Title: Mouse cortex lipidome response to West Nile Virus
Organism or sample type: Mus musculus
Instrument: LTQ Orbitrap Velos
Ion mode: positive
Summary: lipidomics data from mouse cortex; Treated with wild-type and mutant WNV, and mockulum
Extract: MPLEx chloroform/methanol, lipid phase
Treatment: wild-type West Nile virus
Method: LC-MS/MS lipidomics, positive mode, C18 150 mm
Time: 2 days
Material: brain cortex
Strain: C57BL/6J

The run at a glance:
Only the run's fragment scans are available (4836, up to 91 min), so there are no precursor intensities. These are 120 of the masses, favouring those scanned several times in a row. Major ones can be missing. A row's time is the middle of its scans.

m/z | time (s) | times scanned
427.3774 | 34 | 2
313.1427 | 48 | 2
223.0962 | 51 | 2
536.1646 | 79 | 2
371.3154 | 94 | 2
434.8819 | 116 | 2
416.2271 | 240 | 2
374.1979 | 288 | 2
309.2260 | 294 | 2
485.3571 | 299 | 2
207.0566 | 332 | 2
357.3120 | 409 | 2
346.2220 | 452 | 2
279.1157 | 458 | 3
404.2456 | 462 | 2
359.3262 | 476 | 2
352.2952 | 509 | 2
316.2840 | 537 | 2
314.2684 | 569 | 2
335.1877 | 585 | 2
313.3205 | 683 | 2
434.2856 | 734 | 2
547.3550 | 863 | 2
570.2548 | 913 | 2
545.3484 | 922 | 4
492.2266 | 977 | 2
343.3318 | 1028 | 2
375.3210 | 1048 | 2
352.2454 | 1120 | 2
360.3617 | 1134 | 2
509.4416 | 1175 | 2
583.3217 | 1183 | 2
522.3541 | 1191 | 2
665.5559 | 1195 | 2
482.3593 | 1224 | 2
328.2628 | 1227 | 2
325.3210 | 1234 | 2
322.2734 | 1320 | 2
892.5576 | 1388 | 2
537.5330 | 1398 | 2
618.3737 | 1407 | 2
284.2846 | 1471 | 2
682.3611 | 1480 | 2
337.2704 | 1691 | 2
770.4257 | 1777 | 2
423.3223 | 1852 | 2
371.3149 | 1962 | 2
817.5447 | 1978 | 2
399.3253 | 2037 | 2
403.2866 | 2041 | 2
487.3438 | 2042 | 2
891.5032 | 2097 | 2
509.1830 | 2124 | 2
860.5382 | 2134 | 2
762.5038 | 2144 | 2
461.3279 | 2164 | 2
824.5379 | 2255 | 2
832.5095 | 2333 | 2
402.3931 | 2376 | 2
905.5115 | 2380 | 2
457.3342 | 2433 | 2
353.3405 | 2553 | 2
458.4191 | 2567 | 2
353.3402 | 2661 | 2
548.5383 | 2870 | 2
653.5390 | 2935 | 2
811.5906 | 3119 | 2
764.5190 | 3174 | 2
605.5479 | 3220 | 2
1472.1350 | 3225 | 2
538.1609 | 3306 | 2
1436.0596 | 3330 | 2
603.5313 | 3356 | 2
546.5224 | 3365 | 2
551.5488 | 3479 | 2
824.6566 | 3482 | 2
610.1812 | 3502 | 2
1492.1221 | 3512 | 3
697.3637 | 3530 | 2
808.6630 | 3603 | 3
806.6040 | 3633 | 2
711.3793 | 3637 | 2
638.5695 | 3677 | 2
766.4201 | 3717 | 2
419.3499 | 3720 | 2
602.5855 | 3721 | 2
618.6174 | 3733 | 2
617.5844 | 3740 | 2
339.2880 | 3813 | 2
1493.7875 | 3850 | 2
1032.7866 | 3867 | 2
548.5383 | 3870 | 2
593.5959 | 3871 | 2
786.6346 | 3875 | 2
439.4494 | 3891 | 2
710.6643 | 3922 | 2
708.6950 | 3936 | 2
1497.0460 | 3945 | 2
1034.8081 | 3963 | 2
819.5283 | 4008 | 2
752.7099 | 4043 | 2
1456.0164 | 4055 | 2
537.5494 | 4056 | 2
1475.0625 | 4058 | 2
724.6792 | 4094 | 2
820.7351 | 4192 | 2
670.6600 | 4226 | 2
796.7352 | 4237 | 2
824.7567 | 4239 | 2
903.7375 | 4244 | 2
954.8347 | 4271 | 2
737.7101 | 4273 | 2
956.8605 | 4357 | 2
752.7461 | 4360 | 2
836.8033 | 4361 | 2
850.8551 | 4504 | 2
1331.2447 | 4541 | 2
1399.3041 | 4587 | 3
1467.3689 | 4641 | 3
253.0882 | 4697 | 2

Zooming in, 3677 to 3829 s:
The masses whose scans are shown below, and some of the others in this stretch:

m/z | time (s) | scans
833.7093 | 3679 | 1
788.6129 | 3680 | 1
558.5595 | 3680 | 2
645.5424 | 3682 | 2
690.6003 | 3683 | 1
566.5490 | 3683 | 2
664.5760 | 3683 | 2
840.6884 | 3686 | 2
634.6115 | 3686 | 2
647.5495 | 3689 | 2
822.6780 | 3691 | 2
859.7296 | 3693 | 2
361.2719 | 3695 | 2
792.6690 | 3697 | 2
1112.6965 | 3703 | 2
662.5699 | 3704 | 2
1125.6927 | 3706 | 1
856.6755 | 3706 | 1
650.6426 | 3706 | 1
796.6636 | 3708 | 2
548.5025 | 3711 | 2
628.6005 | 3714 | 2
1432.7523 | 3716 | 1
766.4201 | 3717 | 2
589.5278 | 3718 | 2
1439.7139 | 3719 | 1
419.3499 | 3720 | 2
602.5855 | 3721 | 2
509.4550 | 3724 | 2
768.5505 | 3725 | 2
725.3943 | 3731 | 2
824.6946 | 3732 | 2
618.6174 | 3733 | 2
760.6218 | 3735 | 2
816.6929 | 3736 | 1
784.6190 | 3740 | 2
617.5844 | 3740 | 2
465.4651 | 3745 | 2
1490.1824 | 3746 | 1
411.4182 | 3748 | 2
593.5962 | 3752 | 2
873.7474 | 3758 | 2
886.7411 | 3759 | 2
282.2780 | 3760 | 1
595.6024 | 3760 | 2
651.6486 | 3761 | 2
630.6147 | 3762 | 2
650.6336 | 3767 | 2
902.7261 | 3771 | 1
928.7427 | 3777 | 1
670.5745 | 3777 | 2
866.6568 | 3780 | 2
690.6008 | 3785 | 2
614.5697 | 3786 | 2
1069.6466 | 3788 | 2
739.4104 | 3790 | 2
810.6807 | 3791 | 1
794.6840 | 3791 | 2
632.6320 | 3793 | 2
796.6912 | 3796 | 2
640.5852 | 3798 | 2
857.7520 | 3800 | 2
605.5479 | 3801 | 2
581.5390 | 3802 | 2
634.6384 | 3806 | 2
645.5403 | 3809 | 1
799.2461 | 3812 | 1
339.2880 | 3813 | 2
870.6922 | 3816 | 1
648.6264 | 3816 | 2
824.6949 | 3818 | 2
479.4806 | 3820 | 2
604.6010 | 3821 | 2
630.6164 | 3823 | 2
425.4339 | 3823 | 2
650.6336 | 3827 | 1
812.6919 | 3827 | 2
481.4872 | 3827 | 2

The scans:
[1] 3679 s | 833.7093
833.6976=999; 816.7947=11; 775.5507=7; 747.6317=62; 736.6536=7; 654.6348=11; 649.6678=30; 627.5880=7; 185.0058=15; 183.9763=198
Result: C47H98N2O7P+; most likely C47H97N2O7P as [M+H]+. No structure assigned. This scan alone may not settle the call.
Annotated peaks: 747.6317 C46H86NO4P+•

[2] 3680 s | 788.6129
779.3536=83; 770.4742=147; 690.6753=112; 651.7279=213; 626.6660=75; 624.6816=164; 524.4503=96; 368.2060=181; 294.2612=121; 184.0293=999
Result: Tentative composition C44H87NO8P+. This scan alone may not settle the call.

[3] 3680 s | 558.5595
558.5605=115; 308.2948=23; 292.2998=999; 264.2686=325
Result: C38H72NO+; most likely C38H75NO3 as [M+H-2H2O]+. No structure assigned.
Annotated peaks: 264.2686 C18H34N+; 292.2998 C20H38N+; 558.5605 C38H72NO+ (precursor)

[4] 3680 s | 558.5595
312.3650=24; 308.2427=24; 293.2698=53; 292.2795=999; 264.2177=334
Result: Composition C38H72NO+; not identified further. This scan alone may not settle the call. Much of the strong signal is not assigned to this ion.

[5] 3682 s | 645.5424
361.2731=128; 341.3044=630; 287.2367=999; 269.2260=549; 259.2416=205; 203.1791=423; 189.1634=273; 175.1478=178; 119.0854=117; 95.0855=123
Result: C41H73O5+; most likely C41H72O5 as [M+H]+. No structure assigned. Class: Glycerolipids.
Annotated peaks: 95.0855 C7H11+; 119.0854 C9H11+; 175.1478 C13H19+; 189.1634 C14H21+; 203.1791 C15H23+; 259.2416 C19H31+; 269.2260 C20H29+; 287.2367 C20H31O+; 341.3044 C21H41O3+; 361.2731 C23H37O3+

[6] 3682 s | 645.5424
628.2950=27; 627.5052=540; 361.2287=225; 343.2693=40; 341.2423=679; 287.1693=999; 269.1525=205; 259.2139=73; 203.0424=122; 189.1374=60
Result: Tentative composition C41H73O5+. This scan alone may not settle the call. Much of the strong signal is not assigned to this ion.

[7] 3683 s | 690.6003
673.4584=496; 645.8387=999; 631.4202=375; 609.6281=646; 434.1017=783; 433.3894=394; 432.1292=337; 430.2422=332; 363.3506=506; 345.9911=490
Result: Tentative composition C43H80NO5+. This scan alone may not settle the call.

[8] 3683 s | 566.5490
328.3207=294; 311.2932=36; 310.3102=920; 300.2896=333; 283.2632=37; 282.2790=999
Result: C36H72NO3+; most likely C36H71NO3 as [M+H]+. No structure assigned. Class: Fatty Acyls.
Annotated peaks: 282.2790 C18H36NO+; 300.2896 C18H38NO2+; 310.3102 C20H40NO+; 328.3207 C20H42NO2+
Chance of each structure for C36H71NO3 [M+H]+: N-hexadecanoyl-N-(2-hydroxyethyl)octadecanamide, CCCCCCCCCCCCCCCCCC(=O)N(CCO)C(=O)CCCCCCCCCCCCCCC, p=6%; CCCCCCCCCCCCCCCCCC(=O)NCCOC(=O)CCCCCCCCCCCCCCC (in silico), p=3%; CCCCCCCCCCCCCCCCCC(=O)OCCNC(=O)CCCCCCCCCCCCCCC (in silico), p=3%; other, p=88%

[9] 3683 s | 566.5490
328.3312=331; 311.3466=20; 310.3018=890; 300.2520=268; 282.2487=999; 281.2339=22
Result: Composition C36H72NO3+; not identified further. This scan alone may not settle the call. Much of the strong signal is not assigned to this ion.

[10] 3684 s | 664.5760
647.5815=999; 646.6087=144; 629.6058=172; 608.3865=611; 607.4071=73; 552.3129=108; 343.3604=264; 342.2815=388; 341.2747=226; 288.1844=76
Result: Tentative composition C41H76NO5+. The selected precursor is its M+2 isotope peak.

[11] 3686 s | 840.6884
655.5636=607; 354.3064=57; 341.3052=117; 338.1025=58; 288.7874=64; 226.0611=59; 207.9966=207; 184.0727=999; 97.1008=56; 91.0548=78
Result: Fragments with one fitting formula: 97.1008 C7H13+, 91.0548 C7H7+. No formula scored well. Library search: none.

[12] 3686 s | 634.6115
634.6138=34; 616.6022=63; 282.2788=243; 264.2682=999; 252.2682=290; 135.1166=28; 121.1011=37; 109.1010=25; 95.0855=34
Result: Lipid: Cer 18:1;O2/23:1 (C41H79NO3, [M+H]+).
Annotated peaks: 252.2682 C17H34N+; 264.2682 C18H34N+; 282.2788 C18H36NO+; 616.6022 C41H78NO2+; 634.6138 C41H80NO3+ (precursor)

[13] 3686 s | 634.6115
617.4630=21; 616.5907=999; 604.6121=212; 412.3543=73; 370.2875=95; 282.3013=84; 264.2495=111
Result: Composition C41H80NO3+; not identified further. This scan alone may not settle the call. Much of the strong signal is not assigned to this ion.

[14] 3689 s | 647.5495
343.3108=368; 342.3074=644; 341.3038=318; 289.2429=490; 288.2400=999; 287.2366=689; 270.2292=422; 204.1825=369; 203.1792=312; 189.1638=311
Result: No formula scored well. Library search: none.

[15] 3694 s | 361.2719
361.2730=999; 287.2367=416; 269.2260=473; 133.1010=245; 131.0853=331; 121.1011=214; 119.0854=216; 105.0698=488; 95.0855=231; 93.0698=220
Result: Likely the lipid MG 20:4 (C23H38O4, [M+H-H2O]+).
Annotated peaks: 93.0698 C7H9+; 95.0855 C7H11+; 105.0698 C8H9+; 119.0854 C9H11+; 121.1011 C9H13+; 131.0853 C10H11+; 133.1010 C10H13+; 269.2260 C20H29+; 287.2367 C20H31O+; 361.2730 C23H37O3+ (precursor)

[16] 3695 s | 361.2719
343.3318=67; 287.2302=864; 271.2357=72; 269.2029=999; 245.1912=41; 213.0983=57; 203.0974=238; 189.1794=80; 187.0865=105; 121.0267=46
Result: Composition C23H37O3+; not identified further. This scan alone may not settle the call. Much of the strong signal is not assigned to this ion.

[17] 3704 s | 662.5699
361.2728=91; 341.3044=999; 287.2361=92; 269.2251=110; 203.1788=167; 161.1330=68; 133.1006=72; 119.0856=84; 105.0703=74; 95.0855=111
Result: [M+NH4]+ of C41H72O5. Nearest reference: DG 18:0_20:4; the fit is partial. Chain lengths come from the fragments; sn-positions and double-bond positions are open.
Annotated peaks: 95.0855 C7H11+; 105.0703 C8H9+; 119.0856 C9H11+; 133.1006 C10H13+; 161.1330 C12H17+; 203.1788 C15H23+; 269.2251 C20H29+; 287.2361 C20H31O+; 341.3044 C21H41O3+; 361.2728 C23H37O3+

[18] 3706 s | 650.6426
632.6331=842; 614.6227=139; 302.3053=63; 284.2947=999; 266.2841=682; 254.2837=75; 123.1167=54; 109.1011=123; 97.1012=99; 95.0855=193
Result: Composition C42H84NO3+; not identified further.
Annotated peaks: 95.0855 C7H11+; 97.1012 C7H13+; 109.1011 C8H13+; 123.1167 C9H15+; 254.2837 C17H36N+; 266.2841 C18H36N+; 284.2947 C18H38NO+; 302.3053 C18H40NO2+; 614.6227 C42H80NO+; 632.6331 C42H82NO2+

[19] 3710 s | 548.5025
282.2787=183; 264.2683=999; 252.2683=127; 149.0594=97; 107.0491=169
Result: Fragments are those of a ceramide. Mass fits Cer 18:1;O2/17:2, C35H65NO3, as [M+H]+.
Annotated peaks: 107.0491 C7H7O+; 149.0594 C9H9O2+; 252.2683 C17H34N+; 264.2683 C18H34N+; 282.2787 C18H36NO+

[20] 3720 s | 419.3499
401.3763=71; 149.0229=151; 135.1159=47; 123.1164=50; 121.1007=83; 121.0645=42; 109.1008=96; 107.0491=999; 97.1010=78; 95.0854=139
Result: C27H47O3+; most likely C27H46O3 as [M+H]+. No structure assigned.
Annotated peaks: 95.0854 C7H11+; 97.1010 C7H13+; 107.0491 C7H7O+; 109.1008 C8H13+; 121.0645 C8H9O+; 121.1007 C9H13+; 123.1164 C9H15+; 135.1159 C10H15+
Chance of each structure for C27H46O3 [M+H]+: octadecyl 3-(4-hydroxyphenyl)propanoate, CCCCCCCCCCCCCCCCCCOC(=O)CCc1ccc(O)cc1, p=33%; 21-(4-hydroxyphenyl)henicosanoic acid, O=C(O)CCCCCCCCCCCCCCCCCCCCc1ccc(O)cc1, p=3%; 3-(4-octadecoxyphenyl)propanoic acid, CCCCCCCCCCCCCCCCCCOc1ccc(CCC(=O)O)cc1, p=3%; other, p=61%

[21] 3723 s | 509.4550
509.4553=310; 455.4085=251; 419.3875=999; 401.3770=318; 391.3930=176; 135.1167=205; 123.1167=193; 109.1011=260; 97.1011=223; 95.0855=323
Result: Composition C32H61O4+; not identified further.
Annotated peaks: 95.0855 C7H11+; 97.1011 C7H13+; 109.1011 C8H13+; 123.1167 C9H15+; 135.1167 C10H15+; 391.3930 C27H51O+; 419.3875 C28H51O2+; 455.4085 C28H55O4+; 509.4553 C32H61O4+ (precursor)

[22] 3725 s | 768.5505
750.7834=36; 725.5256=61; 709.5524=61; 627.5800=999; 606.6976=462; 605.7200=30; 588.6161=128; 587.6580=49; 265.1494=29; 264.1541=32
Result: Tentative composition C43H79NO8P+. This scan alone may not settle the call.

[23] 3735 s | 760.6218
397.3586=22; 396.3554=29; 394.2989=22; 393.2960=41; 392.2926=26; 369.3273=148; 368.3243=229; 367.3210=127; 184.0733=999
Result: Lipid: PC O-35:1 (C43H86NO7P, [M+H]+).
Annotated peaks: 184.0733 C5H15NO4P+; 367.3210 C23H43O3+

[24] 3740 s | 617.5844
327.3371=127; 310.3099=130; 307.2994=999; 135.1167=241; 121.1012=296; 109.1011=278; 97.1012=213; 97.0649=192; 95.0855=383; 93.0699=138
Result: Ion C41H77O3+; neutral C41H76O3, RDBE 4; structure open.
Annotated peaks: 93.0699 C7H9+; 95.0855 C7H11+; 97.0649 C6H9O+; 97.1012 C7H13+; 109.1011 C8H13+; 121.1012 C9H13+; 135.1167 C10H15+; 307.2994 C21H39O+

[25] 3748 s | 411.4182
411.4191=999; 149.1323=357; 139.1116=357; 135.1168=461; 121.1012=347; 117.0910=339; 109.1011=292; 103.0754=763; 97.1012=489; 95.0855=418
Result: Composition C27H55O2+; not identified further. Class: Fatty Acyls.
Annotated peaks: 95.0855 C7H11+; 97.1012 C7H13+; 103.0754 C5H11O2+; 109.1011 C8H13+; 117.0910 C6H13O2+; 121.1012 C9H13+; 135.1168 C10H15+; 139.1116 C9H15O+; 149.1323 C11H17+; 411.4191 C27H55O2+ (precursor)

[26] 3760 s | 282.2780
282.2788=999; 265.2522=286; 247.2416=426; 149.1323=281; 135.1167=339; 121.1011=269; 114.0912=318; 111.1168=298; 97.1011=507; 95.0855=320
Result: A weak lead: FA 18:1 amide, C18H35NO, [M+H]+.
Annotated peaks: 95.0855 C7H11+; 97.1011 C7H13+; 111.1168 C8H15+; 114.0912 C6H12NO+; 121.1011 C9H13+; 135.1167 C10H15+; 149.1323 C11H17+; 247.2416 C18H31+; 265.2522 C18H33O+; 282.2788 C18H36NO+ (precursor)

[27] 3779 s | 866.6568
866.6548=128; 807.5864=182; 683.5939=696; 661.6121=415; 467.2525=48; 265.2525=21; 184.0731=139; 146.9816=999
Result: Likely the lipid PC 40:1 (C48H94NO8P, [M+Na]+). This scan alone may not settle the call.
Annotated peaks: 146.9816 C2H5NaO4P+; 467.2525 C23H41NaO6P+; 807.5864 C45H85NaO8P+; 866.6548 C48H94NNaO8P+ (precursor)

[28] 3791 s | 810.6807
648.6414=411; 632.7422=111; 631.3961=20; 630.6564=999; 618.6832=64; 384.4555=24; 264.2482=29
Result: C48H92NO8+; most likely C48H91NO8 as [M+H]+. No structure assigned. This scan alone may not settle the call.
Annotated peaks: 630.6564 C43H84NO+

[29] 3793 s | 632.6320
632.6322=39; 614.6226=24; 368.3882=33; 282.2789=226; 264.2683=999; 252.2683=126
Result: ceramide; Cer 18:1;O2/24:0; C42H83NO3; [M+H-H2O]+. Double-bond positions are not determined.
Annotated peaks: 252.2683 C17H34N+; 264.2683 C18H34N+; 282.2789 C18H36NO+; 632.6322 C42H82NO2+ (precursor)

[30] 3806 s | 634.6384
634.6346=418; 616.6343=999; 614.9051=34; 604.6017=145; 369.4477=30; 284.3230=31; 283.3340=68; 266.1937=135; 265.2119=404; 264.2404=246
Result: Tentative composition C42H82NO2+. The selected precursor is its M+2 isotope peak.

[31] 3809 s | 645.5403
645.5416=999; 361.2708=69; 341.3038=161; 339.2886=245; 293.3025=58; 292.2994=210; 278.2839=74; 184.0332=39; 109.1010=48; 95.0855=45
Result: C39H74NaO5+; most likely C39H74O5 as [M+Na]+. No structure assigned. Class: Glycerolipids.
Annotated peaks: 95.0855 C7H11+; 109.1010 C8H13+; 339.2886 C21H39O3+; 341.3038 C21H41O3+; 361.2708 C21H38NaO3+; 645.5416 C39H74NaO5+ (precursor)

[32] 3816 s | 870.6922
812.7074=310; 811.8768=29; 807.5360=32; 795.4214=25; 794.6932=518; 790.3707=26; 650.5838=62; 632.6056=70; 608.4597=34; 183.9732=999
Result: Tentative composition C50H97NO8P+. Much of the strong signal is not assigned to this ion.

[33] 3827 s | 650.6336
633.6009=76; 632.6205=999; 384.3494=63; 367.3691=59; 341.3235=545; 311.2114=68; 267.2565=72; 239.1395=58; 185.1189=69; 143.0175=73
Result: Tentative composition C42H82NO3+. The selected precursor is its M+2 isotope peak.

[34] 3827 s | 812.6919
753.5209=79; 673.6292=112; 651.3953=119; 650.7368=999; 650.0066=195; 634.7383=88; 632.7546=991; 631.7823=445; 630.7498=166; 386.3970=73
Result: Composition C48H94NO8+; not identified further. This scan alone may not settle the call. Much of the strong signal is not assigned to this ion.

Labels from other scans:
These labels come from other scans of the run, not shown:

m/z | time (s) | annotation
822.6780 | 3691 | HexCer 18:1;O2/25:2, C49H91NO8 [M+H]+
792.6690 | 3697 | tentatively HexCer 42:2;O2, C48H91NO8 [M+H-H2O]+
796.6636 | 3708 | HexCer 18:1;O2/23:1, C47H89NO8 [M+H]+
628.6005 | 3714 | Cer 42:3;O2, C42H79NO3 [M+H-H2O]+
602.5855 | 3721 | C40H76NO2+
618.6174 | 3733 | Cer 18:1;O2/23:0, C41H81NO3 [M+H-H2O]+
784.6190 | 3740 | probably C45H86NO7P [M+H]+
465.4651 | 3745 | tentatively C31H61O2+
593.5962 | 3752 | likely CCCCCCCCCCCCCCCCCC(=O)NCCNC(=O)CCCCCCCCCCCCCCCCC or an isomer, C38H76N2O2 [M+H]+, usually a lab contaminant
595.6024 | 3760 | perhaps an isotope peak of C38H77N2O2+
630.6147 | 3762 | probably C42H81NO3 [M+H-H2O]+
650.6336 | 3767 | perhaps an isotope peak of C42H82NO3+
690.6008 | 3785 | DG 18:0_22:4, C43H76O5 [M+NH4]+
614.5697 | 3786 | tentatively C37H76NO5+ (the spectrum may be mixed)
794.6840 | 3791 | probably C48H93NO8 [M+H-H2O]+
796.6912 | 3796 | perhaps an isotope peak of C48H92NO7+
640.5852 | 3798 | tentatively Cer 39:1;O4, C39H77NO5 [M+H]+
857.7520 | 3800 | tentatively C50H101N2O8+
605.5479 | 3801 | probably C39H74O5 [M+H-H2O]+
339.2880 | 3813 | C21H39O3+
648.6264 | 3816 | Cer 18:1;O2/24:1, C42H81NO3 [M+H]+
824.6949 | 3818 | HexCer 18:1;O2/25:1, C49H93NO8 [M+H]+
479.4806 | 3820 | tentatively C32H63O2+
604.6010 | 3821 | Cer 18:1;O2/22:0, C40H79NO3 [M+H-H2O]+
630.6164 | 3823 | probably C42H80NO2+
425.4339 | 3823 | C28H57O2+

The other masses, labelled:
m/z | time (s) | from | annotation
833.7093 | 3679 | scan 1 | probably C47H97N2O7P [M+H]+
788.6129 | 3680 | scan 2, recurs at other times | tentatively C44H87NO8P+ (perhaps background, or a peak's tail)
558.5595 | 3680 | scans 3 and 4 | probably C38H75NO3 [M+H-2H2O]+
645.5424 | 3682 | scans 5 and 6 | probably C41H72O5 [M+H]+
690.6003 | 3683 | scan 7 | tentatively C43H80NO5+
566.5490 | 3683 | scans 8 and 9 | probably C36H71NO3 [M+H]+
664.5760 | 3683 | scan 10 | perhaps an isotope peak of C41H76NO5+
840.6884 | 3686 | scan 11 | unknown
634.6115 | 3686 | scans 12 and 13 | Cer 18:1;O2/23:1, C41H79NO3 [M+H]+
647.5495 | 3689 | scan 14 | unknown
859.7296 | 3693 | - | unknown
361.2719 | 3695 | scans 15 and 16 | likely MG 20:4, C23H38O4 [M+H-H2O]+
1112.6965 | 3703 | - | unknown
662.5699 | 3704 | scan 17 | tentatively DG 18:0_20:4 or an isomer, C41H72O5 [M+NH4]+
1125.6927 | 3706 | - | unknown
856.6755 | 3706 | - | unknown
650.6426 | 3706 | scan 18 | C42H84NO3+
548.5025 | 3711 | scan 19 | Cer 18:1;O2/17:2, C35H65NO3 [M+H]+
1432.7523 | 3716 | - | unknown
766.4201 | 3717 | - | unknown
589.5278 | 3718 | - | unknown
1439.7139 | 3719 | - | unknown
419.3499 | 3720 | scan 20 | probably C27H46O3 [M+H]+
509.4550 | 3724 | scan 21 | C32H61O4+
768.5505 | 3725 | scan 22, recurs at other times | tentatively C43H79NO8P+ (perhaps background, or a peak's tail)
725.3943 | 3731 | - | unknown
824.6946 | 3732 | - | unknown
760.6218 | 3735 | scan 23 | PC O-35:1, C43H86NO7P [M+H]+
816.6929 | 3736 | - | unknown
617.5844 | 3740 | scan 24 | C41H77O3+
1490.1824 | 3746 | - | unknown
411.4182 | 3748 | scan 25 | C27H55O2+
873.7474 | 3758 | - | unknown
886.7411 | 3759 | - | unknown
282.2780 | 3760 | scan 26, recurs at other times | tentatively FA 18:1 amide, C18H35NO [M+H]+, usually a lab contaminant (perhaps background, or a peak's tail)
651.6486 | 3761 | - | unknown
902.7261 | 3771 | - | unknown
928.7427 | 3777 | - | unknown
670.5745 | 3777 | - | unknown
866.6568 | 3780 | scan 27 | likely PC 40:1, C48H94NO8P [M+Na]+
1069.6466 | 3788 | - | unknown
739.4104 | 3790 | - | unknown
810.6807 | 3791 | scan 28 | probably C48H91NO8 [M+H]+
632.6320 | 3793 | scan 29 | Cer 18:1;O2/24:0, C42H83NO3 [M+H-H2O]+
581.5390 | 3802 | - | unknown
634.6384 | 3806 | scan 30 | perhaps an isotope peak of C42H82NO2+
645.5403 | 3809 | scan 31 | probably C39H74O5 [M+Na]+
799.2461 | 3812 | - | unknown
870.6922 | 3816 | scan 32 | tentatively C50H97NO8P+ (the spectrum may be mixed)
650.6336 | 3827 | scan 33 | perhaps an isotope peak of C42H82NO3+
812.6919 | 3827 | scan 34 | probably C48H94NO8+ (the spectrum may be mixed)
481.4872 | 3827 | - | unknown